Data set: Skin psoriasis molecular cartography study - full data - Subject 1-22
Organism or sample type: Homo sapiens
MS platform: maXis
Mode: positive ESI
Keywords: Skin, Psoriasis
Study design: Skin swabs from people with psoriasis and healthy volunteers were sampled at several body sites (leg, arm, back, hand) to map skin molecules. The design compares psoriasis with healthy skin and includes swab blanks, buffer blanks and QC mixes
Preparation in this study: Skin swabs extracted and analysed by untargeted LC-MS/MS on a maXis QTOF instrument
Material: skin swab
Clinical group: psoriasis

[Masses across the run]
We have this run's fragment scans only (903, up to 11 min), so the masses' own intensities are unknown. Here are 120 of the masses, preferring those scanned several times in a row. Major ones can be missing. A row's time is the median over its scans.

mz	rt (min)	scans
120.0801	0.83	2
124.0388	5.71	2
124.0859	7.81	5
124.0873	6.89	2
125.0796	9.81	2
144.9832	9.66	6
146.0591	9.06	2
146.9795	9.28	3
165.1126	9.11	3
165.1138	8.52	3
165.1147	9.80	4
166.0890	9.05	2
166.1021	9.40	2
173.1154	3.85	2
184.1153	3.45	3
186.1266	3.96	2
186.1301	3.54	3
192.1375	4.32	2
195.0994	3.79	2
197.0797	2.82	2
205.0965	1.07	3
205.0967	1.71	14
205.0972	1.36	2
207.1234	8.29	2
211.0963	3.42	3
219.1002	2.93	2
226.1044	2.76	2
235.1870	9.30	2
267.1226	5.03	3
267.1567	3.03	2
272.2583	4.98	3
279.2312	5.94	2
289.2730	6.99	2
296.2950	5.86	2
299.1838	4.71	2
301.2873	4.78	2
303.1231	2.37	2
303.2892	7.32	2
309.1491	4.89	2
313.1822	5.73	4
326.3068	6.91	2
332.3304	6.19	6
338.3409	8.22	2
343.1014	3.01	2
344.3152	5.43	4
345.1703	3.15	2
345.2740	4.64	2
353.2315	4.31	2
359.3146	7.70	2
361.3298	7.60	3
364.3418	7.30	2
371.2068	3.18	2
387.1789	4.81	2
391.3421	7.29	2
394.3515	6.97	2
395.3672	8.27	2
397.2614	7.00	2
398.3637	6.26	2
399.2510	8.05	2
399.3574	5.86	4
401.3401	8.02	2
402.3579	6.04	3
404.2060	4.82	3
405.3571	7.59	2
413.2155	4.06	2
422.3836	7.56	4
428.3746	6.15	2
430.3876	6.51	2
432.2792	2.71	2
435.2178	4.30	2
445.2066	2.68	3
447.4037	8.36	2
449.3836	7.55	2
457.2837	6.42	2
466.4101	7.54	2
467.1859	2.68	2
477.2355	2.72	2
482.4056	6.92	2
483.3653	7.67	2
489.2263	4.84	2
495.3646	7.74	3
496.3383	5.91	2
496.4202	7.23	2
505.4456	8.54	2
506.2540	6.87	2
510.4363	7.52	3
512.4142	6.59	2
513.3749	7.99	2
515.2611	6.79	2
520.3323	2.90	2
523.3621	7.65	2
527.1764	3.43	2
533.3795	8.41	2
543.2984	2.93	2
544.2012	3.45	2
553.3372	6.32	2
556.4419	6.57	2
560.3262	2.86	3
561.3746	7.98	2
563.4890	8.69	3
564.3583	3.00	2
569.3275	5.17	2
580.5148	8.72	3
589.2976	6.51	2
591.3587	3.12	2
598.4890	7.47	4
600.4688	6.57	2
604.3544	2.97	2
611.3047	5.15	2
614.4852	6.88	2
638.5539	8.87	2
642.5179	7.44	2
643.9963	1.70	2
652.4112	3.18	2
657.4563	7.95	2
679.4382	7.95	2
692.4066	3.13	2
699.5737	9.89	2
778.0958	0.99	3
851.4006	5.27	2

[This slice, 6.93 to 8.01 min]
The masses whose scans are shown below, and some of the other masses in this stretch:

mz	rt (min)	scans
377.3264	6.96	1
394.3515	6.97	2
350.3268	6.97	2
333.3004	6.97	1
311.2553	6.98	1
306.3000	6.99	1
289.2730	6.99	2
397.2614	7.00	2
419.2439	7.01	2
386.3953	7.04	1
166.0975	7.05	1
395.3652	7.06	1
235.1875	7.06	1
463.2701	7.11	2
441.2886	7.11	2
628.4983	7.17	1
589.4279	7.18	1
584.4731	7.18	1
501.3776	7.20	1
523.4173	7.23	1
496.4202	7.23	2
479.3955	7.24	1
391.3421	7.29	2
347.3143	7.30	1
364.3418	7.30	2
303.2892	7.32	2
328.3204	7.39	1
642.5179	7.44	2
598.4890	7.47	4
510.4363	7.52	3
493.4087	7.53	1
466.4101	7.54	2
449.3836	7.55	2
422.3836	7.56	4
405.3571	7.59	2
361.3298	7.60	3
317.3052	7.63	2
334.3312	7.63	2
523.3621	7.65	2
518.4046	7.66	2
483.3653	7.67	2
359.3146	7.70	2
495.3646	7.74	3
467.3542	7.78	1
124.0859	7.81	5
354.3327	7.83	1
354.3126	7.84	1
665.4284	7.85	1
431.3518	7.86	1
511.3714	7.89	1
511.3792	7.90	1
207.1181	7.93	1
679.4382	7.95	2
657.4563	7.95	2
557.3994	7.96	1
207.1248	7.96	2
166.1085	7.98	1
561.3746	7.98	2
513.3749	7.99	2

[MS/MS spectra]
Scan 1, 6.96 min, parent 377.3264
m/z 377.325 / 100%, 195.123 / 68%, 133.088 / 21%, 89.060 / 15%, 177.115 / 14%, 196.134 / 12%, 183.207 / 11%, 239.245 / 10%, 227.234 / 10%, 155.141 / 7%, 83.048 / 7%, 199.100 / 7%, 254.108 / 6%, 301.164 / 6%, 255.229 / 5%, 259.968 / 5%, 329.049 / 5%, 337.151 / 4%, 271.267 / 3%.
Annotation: Composition C21H45O5+; not identified further. This scan alone may not settle the call.

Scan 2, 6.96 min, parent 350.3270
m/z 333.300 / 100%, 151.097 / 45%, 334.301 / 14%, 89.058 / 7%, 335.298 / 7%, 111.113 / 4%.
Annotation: [M+NH4]+ of C19H40O4; a weak lead is 2-[2-(2-tridecoxyethoxy)ethoxy]ethanol, CCCCCCCCCCCCCOCCOCCOCCO or something close to it. This scan alone may not settle the call. (p = 0.60).
Peak assignments:
- 151.097 = C6H15O4+
- 333.300 = C19H41O4+

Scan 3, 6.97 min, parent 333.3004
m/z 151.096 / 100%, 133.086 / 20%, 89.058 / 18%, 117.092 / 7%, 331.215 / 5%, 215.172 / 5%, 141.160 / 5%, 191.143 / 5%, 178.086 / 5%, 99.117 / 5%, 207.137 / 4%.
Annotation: Comes out with scan 2, and the two masses fit one molecule, C19H40O4, as [M+NH4]+ there and [M+H]+ here. So this ion is probably C19H41O4+.
Peak assignments:
- 99.117 = C7H15+
- 117.092 = C6H13O2+
- 151.096 = C6H15O4+
Chance of each structure for C19H40O4 [M+H]+:
- 2-[2-(2-tridecoxyethoxy)ethoxy]ethanol, CCCCCCCCCCCCCOCCOCCOCCO: 0.35
- 2-[2-(2-tridecan-6-yloxyethoxy)ethoxy]ethanol, CCCCCCCC(CCCCC)OCCOCCOCCO: 0.06
- 2-[2-[2-(2-pentyloctoxy)ethoxy]ethoxy]ethanol, CCCCCCC(CCCCC)COCCOCCOCCO: 0.04
- 2-[2-(2-tridecan-5-yloxyethoxy)ethoxy]ethanol, CCCCCCCCC(CCCC)OCCOCCOCCO: 0.04
- something else: 0.51

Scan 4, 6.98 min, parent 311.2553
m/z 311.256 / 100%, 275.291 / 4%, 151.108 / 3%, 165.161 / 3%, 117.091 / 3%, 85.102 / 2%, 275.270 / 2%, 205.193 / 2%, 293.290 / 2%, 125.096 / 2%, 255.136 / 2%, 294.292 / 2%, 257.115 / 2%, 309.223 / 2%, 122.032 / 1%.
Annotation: Tentative composition C19H35O3+. This scan alone may not settle the call.

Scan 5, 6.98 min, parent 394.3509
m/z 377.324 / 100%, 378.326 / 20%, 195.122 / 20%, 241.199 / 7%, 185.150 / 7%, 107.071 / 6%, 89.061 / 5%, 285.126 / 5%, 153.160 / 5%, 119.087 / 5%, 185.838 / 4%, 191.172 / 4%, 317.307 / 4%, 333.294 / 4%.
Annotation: Ion C21H48NO5+, likely [M+NH4]+ of C21H44O5; structure open. (p = 0.90). Class: Organooxygen compounds. This scan alone may not settle the call.
Peak assignments:
- 107.071 = C4H11O3+
- 195.122 = C8H19O5+
- 317.307 = C19H41O3+
- 377.324 = C21H45O5+
Chance of each structure for C21H44O5 [M+NH4]+:
- 2-[2-[2-(2-tridecoxyethoxy)ethoxy]ethoxy]ethanol, CCCCCCCCCCCCCOCCOCCOCCOCCO: 0.21
- 2-[2-[2-[2-(11-methyldodecoxy)ethoxy]ethoxy]ethoxy]ethanol, CC(C)CCCCCCCCCCOCCOCCOCCOCCO: 0.09
- CCCCCCCCCC(C)CCOCCOCCOCCOCCO (in silico): 0.03
- something else: 0.67

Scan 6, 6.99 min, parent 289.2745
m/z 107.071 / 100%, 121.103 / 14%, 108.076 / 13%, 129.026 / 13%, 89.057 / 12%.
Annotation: Tentative composition C17H37O3+. (p = 0.51).
Peak assignments:
- 107.071 = C4H11O3+
Chance of each structure for C17H36O3 [M+H]+:
- 2-(2-tridecan-5-yloxyethoxy)ethanol, CCCCCCCCC(CCCC)OCCOCCO: 0.10
- something else: 0.90

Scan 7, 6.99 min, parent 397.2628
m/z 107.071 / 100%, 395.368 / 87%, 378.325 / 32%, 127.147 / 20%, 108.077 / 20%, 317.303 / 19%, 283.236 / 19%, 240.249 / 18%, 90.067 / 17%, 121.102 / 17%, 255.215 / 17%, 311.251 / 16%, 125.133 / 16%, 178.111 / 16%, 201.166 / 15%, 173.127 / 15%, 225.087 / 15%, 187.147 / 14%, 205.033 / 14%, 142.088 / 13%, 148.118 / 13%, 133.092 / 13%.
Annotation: Composition C19H41O6S+; not identified further. This scan alone may not settle the call.

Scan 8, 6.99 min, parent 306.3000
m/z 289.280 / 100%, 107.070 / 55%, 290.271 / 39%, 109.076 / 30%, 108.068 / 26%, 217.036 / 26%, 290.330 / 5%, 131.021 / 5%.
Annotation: Tentative composition C17H40NO3+. This ion alone may not settle the call. Much of the strong signal is not assigned to this ion.

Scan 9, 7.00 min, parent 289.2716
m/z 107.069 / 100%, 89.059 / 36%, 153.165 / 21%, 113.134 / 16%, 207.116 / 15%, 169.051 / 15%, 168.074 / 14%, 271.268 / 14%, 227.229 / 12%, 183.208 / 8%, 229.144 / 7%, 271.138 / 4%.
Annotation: Composition C17H37O3+; not identified further. This scan alone may not settle the call. (p = 0.95).
Peak assignments:
- 107.069 = C4H11O3+
- 113.134 = C8H17+
Chance of each structure for C17H36O3 [M+H]+:
- 2-(2-tridecan-5-yloxyethoxy)ethanol, CCCCCCCCC(CCCC)OCCOCCO: 0.08
- 2-(2-tridecan-3-yloxyethoxy)ethanol, CCCCCCCCCCC(CC)OCCOCCO: 0.04
- 2-(2-tridecan-6-yloxyethoxy)ethanol, CCCCCCCC(CCCCC)OCCOCCO: 0.04
- 2-(2-tridecoxyethoxy)ethanol, CCCCCCCCCCCCCOCCOCCO: 0.04
- something else: 0.80

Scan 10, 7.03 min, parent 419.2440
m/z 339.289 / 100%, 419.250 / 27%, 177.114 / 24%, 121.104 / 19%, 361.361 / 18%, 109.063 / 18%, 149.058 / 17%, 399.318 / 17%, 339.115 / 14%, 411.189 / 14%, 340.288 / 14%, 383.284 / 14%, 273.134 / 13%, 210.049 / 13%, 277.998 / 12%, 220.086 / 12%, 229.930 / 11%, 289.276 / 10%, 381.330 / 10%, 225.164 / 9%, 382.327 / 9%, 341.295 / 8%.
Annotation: Tentative composition C19H40NaO6S+. This scan alone may not settle the call.

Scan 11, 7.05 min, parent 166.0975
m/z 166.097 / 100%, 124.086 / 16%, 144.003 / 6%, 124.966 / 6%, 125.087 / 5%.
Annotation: Tentative composition C8H12N3O+. This scan alone may not settle the call.

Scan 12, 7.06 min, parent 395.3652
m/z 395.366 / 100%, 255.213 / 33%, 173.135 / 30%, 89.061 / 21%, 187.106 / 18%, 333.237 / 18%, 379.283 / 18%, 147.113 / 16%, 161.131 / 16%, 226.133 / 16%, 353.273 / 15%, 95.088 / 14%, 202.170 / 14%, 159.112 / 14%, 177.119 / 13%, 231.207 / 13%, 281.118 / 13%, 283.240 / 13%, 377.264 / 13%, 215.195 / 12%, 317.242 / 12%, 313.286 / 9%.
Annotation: Composition C29H47+; not identified further. This scan alone may not settle the call. Much of the strong signal is not assigned to this ion.

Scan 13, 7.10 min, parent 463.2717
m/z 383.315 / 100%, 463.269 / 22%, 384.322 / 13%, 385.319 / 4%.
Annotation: [M+Na]+ of C21H44O7S; a weak lead is 2-[2-(2-pentadecoxyethoxy)ethoxy]ethyl hydrogen sulfate, CCCCCCCCCCCCCCCOCCOCCOCCOS(=O)(=O)O or something close to it. (p = 0.67). Class: Organic sulfuric acids and derivatives.
Peak assignments:
- 383.315 = C21H44NaO4+
- 463.269 = C21H44NaO7S+ (precursor)

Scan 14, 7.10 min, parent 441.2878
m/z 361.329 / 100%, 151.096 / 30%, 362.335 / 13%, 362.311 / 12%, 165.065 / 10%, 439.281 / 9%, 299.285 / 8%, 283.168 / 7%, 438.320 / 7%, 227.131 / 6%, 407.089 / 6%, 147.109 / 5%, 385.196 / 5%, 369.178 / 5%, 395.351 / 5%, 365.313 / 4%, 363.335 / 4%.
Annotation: Elutes with scan 13, and together they fit one molecule, C21H44O7S, as [M+Na]+ there and [M+H]+ here. [M+H]+ of C21H44O7S; a weak lead is 2-[2-(2-pentadecoxyethoxy)ethoxy]ethyl hydrogen sulfate, CCCCCCCCCCCCCCCOCCOCCOCCOS(=O)(=O)O or something close to it. This scan alone may not settle the call. (p = 0.64).
Peak assignments:
- 151.096 = C6H15O4+
- 361.329 = C21H45O4+

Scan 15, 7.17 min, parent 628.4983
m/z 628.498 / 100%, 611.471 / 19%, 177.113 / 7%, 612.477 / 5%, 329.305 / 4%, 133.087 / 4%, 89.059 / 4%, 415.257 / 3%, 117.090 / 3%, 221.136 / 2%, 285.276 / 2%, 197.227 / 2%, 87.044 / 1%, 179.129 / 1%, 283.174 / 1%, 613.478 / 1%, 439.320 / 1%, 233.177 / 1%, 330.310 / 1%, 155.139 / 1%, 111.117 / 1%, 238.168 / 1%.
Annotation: Ion C32H70NO10+, likely [M+NH4]+ of C32H66O10; structure open. (p = 0.79). Class: Organooxygen compounds.
Peak assignments:
- 87.044 = C4H7O2+
- 89.059 = C4H9O2+
- 111.117 = C8H15+
- 117.090 = C6H13O2+
- 133.087 = C6H13O3+
- 177.113 = C8H17O4+
- 179.129 = C8H19O4+
- 197.227 = C14H29+
- 283.174 = C12H27O7+
- 285.276 = C18H37O2+
- 329.305 = C20H41O3+
- 611.471 = C32H67O10+
- 628.498 = C32H70NO10+ (precursor)
Chance of each structure for C32H66O10 [M+NH4]+:
- CCCCCCCCCCCCCCOCCOCCOCCOCCOCCOCCOCCOCCOCCO: 0.44
- CCCCCCCCCCCCOCC(CC)OCCOCCOCCOCCOCCOCCOCCOCCO: 0.06
- something else: 0.50

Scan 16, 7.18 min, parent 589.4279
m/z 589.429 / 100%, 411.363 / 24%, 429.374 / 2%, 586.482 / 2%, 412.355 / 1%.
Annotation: Tentative composition C30H62NaO9+. This ion alone may not settle the call.

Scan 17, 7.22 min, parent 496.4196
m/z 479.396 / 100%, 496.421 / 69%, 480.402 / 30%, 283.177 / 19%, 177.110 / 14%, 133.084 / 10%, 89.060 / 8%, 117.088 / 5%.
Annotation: Composition C26H58NO7+; not identified further. This ion alone may not settle the call. (p = 0.90).
Peak assignments:
- 283.177 = C12H27O7+
- 479.396 = C26H55O7+
- 496.421 = C26H58NO7+ (precursor)

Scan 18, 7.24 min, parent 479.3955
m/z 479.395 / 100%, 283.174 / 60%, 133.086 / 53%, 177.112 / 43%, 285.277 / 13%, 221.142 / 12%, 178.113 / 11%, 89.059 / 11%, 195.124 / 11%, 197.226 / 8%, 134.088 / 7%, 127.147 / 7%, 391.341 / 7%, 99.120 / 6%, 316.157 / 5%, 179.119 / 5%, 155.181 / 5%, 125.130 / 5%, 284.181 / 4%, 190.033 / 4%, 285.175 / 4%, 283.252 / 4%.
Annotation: Ion C26H55O7+, likely [M+H]+ of C26H54O7; structure open. (p = 0.92). Class: Organooxygen compounds.
Peak assignments:
- 195.124 = C8H19O5+
- 197.226 = C14H29+
- 283.174 = C12H27O7+
- 285.277 = C18H37O2+
- 391.341 = C22H47O5+
- 479.395 = C26H55O7+ (precursor)
Chance of each structure for C26H54O7 [M+H]+:
- 3,6,9,12,15,18-Hexaoxadotriacontan-1-ol, CCCCCCCCCCCCCCOCCOCCOCCOCCOCCOCCO: 0.47
- something else: 0.53

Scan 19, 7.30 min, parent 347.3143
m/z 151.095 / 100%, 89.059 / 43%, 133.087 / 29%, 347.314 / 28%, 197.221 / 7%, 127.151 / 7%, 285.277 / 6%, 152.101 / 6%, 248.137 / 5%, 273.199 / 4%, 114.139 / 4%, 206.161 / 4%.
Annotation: [M+H]+ of C20H42O4; a weak lead is 2-[2-(2-tetradecoxyethoxy)ethoxy]ethanol, CCCCCCCCCCCCCCOCCOCCOCCO or something close to it. (p = 0.58). Class: Organooxygen compounds. This scan alone may not settle the call.
Peak assignments:
- 151.095 = C6H15O4+
- 285.277 = C18H37O2+
- 347.314 = C20H43O4+ (precursor)

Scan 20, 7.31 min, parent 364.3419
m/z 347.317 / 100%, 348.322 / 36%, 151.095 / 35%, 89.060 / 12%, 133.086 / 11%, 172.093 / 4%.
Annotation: Comes out with scan 19, and together they fit one molecule, C20H42O4, as [M+H]+ there and [M+NH4]+ here. That would make the ion C20H46NO4+.
Peak assignments:
- 151.095 = C6H15O4+
- 347.317 = C20H43O4+
Chance of each structure for C20H42O4 [M+NH4]+:
- 2-[2-(2-tetradecoxyethoxy)ethoxy]ethanol, CCCCCCCCCCCCCCOCCOCCOCCO: 0.47
- something else: 0.53

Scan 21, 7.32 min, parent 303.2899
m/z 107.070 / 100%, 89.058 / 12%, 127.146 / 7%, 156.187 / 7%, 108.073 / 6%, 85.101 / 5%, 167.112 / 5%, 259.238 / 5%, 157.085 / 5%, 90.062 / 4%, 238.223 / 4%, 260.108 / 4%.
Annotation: Ion C18H39O3+, likely [M+H]+ of C18H38O3; structure open. (p = 0.95).
Peak assignments:
- 85.101 = C6H13+
- 107.070 = C4H11O3+
Chance of each structure for C18H38O3 [M+H]+:
- 2-(2-tetradecoxyethoxy)ethanol, CCCCCCCCCCCCCCOCCOCCO: 0.52
- something else: 0.48

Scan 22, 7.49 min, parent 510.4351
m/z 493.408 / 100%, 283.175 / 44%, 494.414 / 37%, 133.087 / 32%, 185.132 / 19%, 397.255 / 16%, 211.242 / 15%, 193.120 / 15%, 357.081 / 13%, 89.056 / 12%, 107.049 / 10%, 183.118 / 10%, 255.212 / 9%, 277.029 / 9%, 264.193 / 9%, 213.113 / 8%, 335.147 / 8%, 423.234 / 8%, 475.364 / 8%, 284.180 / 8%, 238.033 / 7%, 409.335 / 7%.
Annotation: Composition C27H60NO7+; not identified further. This ion alone may not settle the call. (p = 0.92).
Peak assignments:
- 107.049 = C7H7O+
- 183.118 = C14H15+
- 185.132 = C14H17+
- 211.242 = C15H31+
- 213.113 = C11H17O4+
- 255.212 = C19H27+
- 283.175 = C12H27O7+
- 493.408 = C27H57O7+

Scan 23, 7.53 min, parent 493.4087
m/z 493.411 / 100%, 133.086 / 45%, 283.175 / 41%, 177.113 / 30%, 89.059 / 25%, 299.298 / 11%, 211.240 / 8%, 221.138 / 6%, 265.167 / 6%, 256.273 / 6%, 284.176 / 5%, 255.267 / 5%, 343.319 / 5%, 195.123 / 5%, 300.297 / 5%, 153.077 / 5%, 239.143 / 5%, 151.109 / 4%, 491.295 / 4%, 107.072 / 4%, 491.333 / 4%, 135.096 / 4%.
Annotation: Ion C27H57O7+, likely [M+H]+ of C27H56O7; structure open. (p = 0.96).
Peak assignments:
- 195.123 = C8H19O5+
- 255.267 = C17H35O+
- 283.175 = C12H27O7+
- 343.319 = C21H43O3+
- 493.411 = C27H57O7+ (precursor)
Chance of each structure for C27H56O7 [M+H]+:
- CCCCCCCCCCCCCCCOCCOCCOCCOCCOCCOCCO: 0.45
- CC(C)CCCC(C)CCCC(C)CCOCCOCCOCCOCCOCCOCCO: 0.04
- something else: 0.51

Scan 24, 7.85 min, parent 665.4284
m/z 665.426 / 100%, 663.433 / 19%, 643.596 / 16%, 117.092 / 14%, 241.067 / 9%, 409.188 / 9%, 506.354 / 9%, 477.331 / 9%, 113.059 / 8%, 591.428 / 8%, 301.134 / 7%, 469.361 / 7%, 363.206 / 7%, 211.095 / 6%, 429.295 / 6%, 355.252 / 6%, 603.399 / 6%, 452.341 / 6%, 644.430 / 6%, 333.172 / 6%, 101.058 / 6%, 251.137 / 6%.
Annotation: Mass differences fit C2H2O3 to 591.428. Low-mass fragments fit 117.092 C6H13O2+.

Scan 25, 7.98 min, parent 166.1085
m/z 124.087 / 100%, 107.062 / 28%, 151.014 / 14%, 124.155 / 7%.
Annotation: Ion C7H12N5+, likely [M+H]+ of C7H11N5; structure open. (p = 0.93).
Peak assignments:
- 124.087 = C6H10N3+
Chance of each structure for C7H11N5 [M+H]+:
- 2-(4,6-dimethylpyrimidin-2-yl)guanidine, Cc1cc(C)nc(N=C(N)N)n1: 0.18
- 2-(2,6-dimethylpyrimidin-4-yl)guanidine, Cc1cc(N=C(N)N)nc(C)n1: 0.06
- 6-[(E)-but-1-enyl]-1,3,5-triazine-2,4-diamine, CCC=Cc1nc(N)nc(N)n1: 0.06
- something else: 0.70

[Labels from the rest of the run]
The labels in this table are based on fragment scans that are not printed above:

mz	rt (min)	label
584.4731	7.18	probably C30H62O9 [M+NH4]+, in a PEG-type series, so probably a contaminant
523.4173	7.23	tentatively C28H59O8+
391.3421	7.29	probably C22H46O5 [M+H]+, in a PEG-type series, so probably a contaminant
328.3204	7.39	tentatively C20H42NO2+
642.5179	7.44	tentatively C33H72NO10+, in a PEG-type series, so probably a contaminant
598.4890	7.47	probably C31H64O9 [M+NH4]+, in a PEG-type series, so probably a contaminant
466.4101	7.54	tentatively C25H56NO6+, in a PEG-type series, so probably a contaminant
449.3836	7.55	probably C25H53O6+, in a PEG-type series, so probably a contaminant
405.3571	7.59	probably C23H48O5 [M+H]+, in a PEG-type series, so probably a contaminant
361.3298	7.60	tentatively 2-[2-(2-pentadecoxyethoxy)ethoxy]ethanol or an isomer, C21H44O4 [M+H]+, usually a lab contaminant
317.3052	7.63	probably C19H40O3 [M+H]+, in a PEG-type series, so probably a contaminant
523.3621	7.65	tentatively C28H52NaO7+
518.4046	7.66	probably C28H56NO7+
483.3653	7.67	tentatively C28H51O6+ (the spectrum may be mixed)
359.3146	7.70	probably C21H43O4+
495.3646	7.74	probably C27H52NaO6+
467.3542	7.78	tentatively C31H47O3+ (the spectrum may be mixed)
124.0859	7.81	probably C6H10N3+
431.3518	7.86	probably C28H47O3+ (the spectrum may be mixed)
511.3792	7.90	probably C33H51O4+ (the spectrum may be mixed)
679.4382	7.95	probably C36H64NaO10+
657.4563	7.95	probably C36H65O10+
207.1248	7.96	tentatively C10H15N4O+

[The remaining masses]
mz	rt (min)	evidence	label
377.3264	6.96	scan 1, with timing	probably [M+H]+ of the molecule that gives 394.3515 (C21H44O5)
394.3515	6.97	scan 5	probably C21H44O5 [M+NH4]+
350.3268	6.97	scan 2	tentatively 2-[2-(2-tridecoxyethoxy)ethoxy]ethanol or an isomer, C19H40O4 [M+NH4]+, usually a lab contaminant
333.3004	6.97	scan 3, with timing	probably [M+H]+ of the molecule that gives 350.3268 (tentatively 2-[2-(2-tridecoxyethoxy)ethoxy]ethanol or an isomer), usually a lab contaminant
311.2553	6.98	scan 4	tentatively C19H35O3+
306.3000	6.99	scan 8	tentatively C17H40NO3+ (the spectrum may be mixed)
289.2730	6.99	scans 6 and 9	tentatively C17H37O3+
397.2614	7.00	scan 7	probably C19H41O6S+
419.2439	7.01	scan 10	tentatively C19H40NaO6S+
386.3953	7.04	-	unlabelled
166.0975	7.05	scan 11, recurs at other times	tentatively C8H12N3O+ (perhaps background, or a peak's tail)
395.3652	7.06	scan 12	probably C29H47+ (the spectrum may be mixed)
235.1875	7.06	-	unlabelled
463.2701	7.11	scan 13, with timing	probably [M+Na]+ of the molecule that gives 441.2886 (C21H44O7S), usually a lab contaminant
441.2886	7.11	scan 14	tentatively 2-[2-(2-pentadecoxyethoxy)ethoxy]ethyl hydrogen sulfate or an isomer, C21H44O7S [M+H]+, usually a lab contaminant
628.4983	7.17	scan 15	probably C32H66O10 [M+NH4]+, in a PEG-type series, so probably a contaminant
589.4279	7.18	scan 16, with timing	probably [M+Na]+ of the molecule that gives 584.4731 (C30H62O9), in a PEG-type series, so probably a contaminant
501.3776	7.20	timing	probably [M+Na]+ of the molecule that gives 479.3955 (C26H54O7), in a PEG-type series, so probably a contaminant
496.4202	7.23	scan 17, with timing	probably [M+NH4]+ of the molecule that gives 479.3955 (C26H54O7), in a PEG-type series, so probably a contaminant
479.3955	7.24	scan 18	probably C26H54O7 [M+H]+, in a PEG-type series, so probably a contaminant
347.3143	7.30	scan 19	tentatively 2-[2-(2-tetradecoxyethoxy)ethoxy]ethanol or an isomer, C20H42O4 [M+H]+, usually a lab contaminant
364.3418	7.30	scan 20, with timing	probably [M+NH4]+ of the molecule that gives 347.3143 (tentatively 2-[2-(2-tetradecoxyethoxy)ethoxy]ethanol or an isomer), usually a lab contaminant
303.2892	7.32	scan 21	probably C18H38O3 [M+H]+, in a PEG-type series, so probably a contaminant
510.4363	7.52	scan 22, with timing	probably [M+NH4]+ of the molecule that gives 493.4087 (C27H56O7), in a PEG-type series, so probably a contaminant
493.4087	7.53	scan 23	probably C27H56O7 [M+H]+, in a PEG-type series, so probably a contaminant
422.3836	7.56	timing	probably [M+NH4]+ of the molecule that gives 405.3571 (C23H48O5), in a PEG-type series, so probably a contaminant
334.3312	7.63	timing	probably [M+NH4]+ of the molecule that gives 317.3052 (C19H40O3), in a PEG-type series, so probably a contaminant
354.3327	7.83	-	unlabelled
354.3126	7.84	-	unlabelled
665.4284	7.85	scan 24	unlabelled
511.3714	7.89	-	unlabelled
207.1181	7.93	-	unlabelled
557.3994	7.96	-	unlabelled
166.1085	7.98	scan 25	probably C7H11N5 [M+H]+
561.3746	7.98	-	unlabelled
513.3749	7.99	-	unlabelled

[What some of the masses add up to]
- At 6.97 min, 2 masses probably come from one molecule, C21H44O5: 394.3515 [M+NH4]+ and 377.3264 [M+H]+.
- At 6.97 min, 2 masses probably come from one molecule, tentatively 2-[2-(2-tridecoxyethoxy)ethoxy]ethanol or an isomer (C19H40O4), usually a lab contaminant: 350.3268 [M+NH4]+ and 333.3004 [M+H]+.
- At 7.11 min, 2 masses probably come from one molecule, tentatively 2-[2-(2-pentadecoxyethoxy)ethoxy]ethyl hydrogen sulfate or an isomer (C21H44O7S), usually a lab contaminant: 441.2886 [M+H]+ and 463.2701 [M+Na]+.
- At 7.18 min, 2 masses probably come from one molecule, C30H62O9, in a PEG-type series, so probably a contaminant: 584.4731 [M+NH4]+ and 589.4279 [M+Na]+.
- At 7.24 min, 3 masses probably come from one molecule, C26H54O7, in a PEG-type series, so probably a contaminant: 479.3955 [M+H]+, 501.3776 [M+Na]+ and 496.4202 [M+NH4]+.
- At 7.30 min, 2 masses probably come from one molecule, tentatively 2-[2-(2-tetradecoxyethoxy)ethoxy]ethanol or an isomer (C20H42O4), usually a lab contaminant: 347.3143 [M+H]+ and 364.3418 [M+NH4]+.
- At 7.53 min, 2 masses probably come from one molecule, C27H56O7, in a PEG-type series, so probably a contaminant: 493.4087 [M+H]+ and 510.4363 [M+NH4]+.
- At 7.59 min, 2 masses probably come from one molecule, C23H48O5, in a PEG-type series, so probably a contaminant: 405.3571 [M+H]+ and 422.3836 [M+NH4]+.
- At 7.63 min, 2 masses probably come from one molecule, C19H40O3, in a PEG-type series, so probably a contaminant: 317.3052 [M+H]+ and 334.3312 [M+NH4]+.